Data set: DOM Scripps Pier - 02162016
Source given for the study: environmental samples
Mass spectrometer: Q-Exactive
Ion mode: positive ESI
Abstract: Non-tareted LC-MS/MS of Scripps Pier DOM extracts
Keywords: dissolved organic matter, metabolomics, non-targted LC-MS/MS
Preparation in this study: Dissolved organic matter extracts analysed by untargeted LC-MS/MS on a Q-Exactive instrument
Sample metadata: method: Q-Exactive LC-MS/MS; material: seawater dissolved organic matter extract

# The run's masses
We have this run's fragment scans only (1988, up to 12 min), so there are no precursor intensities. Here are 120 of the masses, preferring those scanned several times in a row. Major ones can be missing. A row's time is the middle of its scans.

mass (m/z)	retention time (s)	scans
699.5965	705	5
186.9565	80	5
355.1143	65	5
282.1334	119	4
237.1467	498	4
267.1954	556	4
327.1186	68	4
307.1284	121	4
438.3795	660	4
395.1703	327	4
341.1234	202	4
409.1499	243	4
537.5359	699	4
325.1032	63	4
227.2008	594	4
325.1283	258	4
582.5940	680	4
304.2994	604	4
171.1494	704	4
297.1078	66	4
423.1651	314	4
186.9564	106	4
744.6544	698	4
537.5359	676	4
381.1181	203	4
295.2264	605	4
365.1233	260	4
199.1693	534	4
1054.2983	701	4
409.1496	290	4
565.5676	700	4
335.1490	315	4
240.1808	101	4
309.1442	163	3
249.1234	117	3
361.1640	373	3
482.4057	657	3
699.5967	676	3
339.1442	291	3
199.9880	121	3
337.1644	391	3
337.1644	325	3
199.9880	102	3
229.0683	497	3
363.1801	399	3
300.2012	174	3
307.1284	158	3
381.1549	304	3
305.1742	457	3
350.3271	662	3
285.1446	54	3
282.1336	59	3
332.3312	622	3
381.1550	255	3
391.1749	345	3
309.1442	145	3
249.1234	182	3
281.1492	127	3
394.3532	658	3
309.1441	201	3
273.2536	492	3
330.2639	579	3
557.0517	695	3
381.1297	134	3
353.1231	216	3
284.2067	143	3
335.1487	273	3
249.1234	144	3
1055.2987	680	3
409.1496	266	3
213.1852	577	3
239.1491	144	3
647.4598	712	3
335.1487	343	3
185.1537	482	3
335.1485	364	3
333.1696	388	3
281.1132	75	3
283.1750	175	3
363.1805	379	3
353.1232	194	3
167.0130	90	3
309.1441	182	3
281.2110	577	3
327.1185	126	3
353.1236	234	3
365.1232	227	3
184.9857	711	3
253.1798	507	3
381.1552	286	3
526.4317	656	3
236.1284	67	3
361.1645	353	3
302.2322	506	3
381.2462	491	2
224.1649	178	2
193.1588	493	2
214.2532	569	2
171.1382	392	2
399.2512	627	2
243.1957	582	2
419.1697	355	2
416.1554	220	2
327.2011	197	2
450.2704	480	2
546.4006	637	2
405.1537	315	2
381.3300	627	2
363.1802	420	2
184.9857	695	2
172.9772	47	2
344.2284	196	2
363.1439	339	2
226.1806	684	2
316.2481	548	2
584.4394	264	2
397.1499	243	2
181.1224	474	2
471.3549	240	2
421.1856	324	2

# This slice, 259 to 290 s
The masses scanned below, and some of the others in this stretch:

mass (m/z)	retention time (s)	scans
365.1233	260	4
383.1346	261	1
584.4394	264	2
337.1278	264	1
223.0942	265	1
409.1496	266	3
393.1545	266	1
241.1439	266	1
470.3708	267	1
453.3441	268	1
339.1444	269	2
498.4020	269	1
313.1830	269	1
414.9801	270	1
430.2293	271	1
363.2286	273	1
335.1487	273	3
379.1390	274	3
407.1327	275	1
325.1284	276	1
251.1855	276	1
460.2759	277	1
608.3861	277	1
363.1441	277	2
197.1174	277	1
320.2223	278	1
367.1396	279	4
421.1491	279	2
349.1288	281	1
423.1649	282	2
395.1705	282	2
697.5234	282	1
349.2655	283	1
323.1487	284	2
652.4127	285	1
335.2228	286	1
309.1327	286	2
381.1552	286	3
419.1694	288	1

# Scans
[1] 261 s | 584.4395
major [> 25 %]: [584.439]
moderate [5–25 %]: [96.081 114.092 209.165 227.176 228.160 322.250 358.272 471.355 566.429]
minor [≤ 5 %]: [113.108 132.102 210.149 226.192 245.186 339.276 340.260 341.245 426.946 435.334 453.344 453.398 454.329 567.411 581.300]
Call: Assigned product ions: 471.355 C24H47N4O5+, 322.250 C18H32N3O2+, 228.160 C12H22NO3+, 227.176 C12H23N2O2+, 209.165 C12H21N2O+, 114.092 C6H12NO+. Likely NCCCCCC(=O)NCCCCCC(=O)NCCCCCC(=O)NCCCCCC(=O)NCCCCCC(=O)O (C30H57N5O6, [M+H]+). Estimated probability 0.80. Likely class: Fatty Acyls.
Ranked candidates for C30H57N5O6 [M+H]+:
  NCCCCCC(=O)NCCCCCC(=O)NCCCCCC(=O)NCCCCCC(=O)NCCCCCC(=O)O, p=0.80
  other, p=0.20

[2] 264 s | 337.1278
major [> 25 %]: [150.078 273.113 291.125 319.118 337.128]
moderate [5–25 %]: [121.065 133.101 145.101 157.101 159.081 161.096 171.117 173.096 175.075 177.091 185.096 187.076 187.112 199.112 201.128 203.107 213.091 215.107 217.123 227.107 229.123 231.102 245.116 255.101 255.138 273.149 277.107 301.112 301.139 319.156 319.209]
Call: Composition C17H21O7+; not identified further. This scan alone may not settle the call. Estimated probability 0.96.

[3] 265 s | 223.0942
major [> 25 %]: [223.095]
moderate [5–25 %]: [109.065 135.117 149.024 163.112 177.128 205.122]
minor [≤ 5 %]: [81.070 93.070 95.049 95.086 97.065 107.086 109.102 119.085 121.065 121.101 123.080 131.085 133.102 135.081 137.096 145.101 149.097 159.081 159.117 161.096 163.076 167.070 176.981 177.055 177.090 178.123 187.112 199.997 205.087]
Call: Best ion formula, uncertain: C10H16NaO4+.

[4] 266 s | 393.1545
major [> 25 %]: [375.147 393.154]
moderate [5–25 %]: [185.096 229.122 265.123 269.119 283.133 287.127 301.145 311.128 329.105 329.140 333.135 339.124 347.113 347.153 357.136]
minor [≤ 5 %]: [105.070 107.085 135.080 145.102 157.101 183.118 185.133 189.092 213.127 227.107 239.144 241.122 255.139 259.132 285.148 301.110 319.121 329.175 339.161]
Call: Fragment formulas: 329.140 C19H21O5+, 311.128 C19H19O4+, 287.127 C17H19O4+. C20H25O8+; most likely C20H24O8 as [M+H]+. No structure assigned. Estimated probability 0.88.

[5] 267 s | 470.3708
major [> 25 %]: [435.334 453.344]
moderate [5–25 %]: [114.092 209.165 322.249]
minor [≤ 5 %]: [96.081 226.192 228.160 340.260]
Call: [M+NH4]+ of C24H44N4O4; best candidate, uncertain: O=C1CCCCCNC(=O)CCCCCNC(=O)CCCCCNC(=O)CCCCCN1. Estimated probability 0.63. Likely class: Lactams.
Ranked candidates for C24H44N4O4 [M+NH4]+:
  O=C1CCCCCNC(=O)CCCCCNC(=O)CCCCCNC(=O)CCCCCN1, p=0.63
  other, p=0.37

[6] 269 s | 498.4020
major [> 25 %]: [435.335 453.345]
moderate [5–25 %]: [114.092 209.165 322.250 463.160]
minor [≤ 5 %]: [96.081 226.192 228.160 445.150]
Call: Precursor loses C2H7N to 453.345. Low-mass fragments fit 114.092 C6H12NO+.

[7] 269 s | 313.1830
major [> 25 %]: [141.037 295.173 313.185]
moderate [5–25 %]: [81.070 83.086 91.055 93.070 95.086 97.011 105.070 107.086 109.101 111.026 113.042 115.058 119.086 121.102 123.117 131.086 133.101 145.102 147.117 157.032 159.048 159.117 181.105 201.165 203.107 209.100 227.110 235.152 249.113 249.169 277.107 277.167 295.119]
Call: Best ion formula, uncertain: C17H29O3S+. This scan alone may not settle the call. Estimated probability 0.78.

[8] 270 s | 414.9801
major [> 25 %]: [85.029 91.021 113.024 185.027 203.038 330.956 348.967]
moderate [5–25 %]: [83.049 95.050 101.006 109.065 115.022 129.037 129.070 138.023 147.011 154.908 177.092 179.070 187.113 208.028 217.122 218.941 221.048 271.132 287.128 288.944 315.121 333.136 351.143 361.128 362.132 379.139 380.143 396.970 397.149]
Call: Precursor loses H2O to 396.970. Low-mass fragments fit 129.070 C10H9+, 113.024 C5H5O3+, 109.065 C7H9O+, 95.050 C6H7O+, 85.029 C4H5O2+.

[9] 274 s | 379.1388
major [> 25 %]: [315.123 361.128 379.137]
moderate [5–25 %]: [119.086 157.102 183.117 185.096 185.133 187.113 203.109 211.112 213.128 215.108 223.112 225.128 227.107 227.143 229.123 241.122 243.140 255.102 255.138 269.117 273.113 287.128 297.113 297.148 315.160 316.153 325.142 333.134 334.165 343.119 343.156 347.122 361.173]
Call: Precursor loses H2O to 361.128, CH2O2 to 333.134, CH2O2 + H2O to 315.123. Low-mass fragments fit 157.102 C12H13+, 119.086 C9H11+.

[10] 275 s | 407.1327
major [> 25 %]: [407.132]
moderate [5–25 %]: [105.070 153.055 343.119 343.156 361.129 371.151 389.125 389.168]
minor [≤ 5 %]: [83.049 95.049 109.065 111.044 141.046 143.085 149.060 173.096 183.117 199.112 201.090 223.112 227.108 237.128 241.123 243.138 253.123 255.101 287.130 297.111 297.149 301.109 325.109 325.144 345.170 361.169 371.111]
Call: Precursor loses 2 H2O to 371.111. Low-mass fragments fit 153.055 C8H9O3+, 111.044 C6H7O2+, 109.065 C7H9O+, 105.070 C8H9+, 83.049 C5H7O+.

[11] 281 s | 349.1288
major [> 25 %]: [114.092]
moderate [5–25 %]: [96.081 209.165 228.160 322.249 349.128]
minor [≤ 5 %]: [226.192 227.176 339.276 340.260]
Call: Composition C18H21O7+; not identified further. This scan alone may not settle the call. Much of the strong signal is not assigned to this ion.

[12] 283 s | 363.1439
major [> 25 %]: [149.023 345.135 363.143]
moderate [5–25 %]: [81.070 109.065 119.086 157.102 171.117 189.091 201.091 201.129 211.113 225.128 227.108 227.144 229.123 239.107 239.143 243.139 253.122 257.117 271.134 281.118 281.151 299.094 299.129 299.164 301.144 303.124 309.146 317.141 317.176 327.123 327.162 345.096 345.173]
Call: Fragments: 345.135 C19H21O6+, 299.129 C18H19O4+, 149.023 C8H5O3+. Composition C19H23O7+; not identified further. Estimated probability 0.99.

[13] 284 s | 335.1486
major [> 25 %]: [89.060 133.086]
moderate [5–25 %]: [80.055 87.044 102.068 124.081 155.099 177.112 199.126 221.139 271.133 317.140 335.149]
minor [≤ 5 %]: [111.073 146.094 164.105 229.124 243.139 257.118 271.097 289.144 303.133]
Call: Composition C18H23O6+; not identified further. Estimated probability 0.96.

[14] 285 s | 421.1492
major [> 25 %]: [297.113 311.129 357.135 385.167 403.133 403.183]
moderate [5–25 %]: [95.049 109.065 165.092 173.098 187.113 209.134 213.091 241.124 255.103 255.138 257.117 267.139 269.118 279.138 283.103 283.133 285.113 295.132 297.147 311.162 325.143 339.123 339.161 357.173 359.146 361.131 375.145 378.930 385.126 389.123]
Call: Precursor loses CH4O to 389.123, CH2O2 to 375.145, CH2O2 + H2O to 357.135. Low-mass fragments fit 109.065 C7H9O+, 95.049 C6H7O+.

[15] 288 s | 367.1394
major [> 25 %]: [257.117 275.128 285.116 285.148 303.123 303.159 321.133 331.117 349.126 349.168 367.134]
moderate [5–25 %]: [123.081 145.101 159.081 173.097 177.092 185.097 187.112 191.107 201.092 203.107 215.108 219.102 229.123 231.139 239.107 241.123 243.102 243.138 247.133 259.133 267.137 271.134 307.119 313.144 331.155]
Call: Precursor loses 2 H2O to 331.117, CH2O2 to 321.133, CH2O2 + H2O to 303.123, C6H8O6 to 191.107. Low-mass fragments fit 145.101 C11H13+, 123.081 C8H11O+.

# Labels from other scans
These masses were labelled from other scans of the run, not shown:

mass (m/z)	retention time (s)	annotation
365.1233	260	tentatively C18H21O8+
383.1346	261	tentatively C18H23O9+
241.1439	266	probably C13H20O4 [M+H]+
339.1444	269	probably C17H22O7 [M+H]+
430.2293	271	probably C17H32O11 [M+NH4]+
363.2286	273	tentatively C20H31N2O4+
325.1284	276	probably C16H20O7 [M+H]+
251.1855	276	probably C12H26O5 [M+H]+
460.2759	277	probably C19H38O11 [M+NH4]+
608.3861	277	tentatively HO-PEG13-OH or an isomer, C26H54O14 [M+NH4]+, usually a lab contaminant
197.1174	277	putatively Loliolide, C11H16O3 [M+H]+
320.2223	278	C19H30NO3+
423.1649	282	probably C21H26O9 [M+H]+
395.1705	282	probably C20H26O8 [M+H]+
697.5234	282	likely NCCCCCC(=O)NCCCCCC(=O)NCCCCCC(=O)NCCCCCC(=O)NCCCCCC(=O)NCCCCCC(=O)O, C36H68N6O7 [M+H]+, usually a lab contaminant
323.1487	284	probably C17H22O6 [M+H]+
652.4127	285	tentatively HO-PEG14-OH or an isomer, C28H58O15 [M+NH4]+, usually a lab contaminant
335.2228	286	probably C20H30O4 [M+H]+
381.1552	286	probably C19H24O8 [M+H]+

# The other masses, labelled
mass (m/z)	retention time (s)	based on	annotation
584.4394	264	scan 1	likely NCCCCCC(=O)NCCCCCC(=O)NCCCCCC(=O)NCCCCCC(=O)NCCCCCC(=O)O, C30H57N5O6 [M+H]+, usually a lab contaminant
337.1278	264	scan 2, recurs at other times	probably C17H21O7+ (perhaps background, or a peak's tail)
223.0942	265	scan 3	tentatively C10H16NaO4+
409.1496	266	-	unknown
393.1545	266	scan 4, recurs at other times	probably C20H24O8 [M+H]+ (perhaps background, or a peak's tail)
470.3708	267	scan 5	tentatively O=C1CCCCCNC(=O)CCCCCNC(=O)CCCCCNC(=O)CCCCCN1, C24H44N4O4 [M+NH4]+, usually a lab contaminant
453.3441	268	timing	probably [M+H]+ of the molecule that gives 470.3708 (tentatively O=C1CCCCCNC(=O)CCCCCNC(=O)CCCCCNC(=O)CCCCCN1), usually a lab contaminant
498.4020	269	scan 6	unknown
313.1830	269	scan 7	tentatively C17H29O3S+
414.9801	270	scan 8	unknown
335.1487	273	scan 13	C18H23O6+
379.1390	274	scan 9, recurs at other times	unknown (perhaps background, or a peak's tail)
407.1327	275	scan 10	unknown
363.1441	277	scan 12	C19H23O7+
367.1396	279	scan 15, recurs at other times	unknown (perhaps background, or a peak's tail)
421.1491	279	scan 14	unknown
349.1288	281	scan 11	probably C18H21O7+ (the spectrum may be mixed)
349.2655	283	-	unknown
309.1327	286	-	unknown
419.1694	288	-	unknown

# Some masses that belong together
- At 267 s, 2 masses probably come from one molecule, tentatively O=C1CCCCCNC(=O)CCCCCNC(=O)CCCCCNC(=O)CCCCCN1 (C24H44N4O4), usually a lab contaminant: 470.3708 [M+NH4]+ and 453.3441 [M+H]+.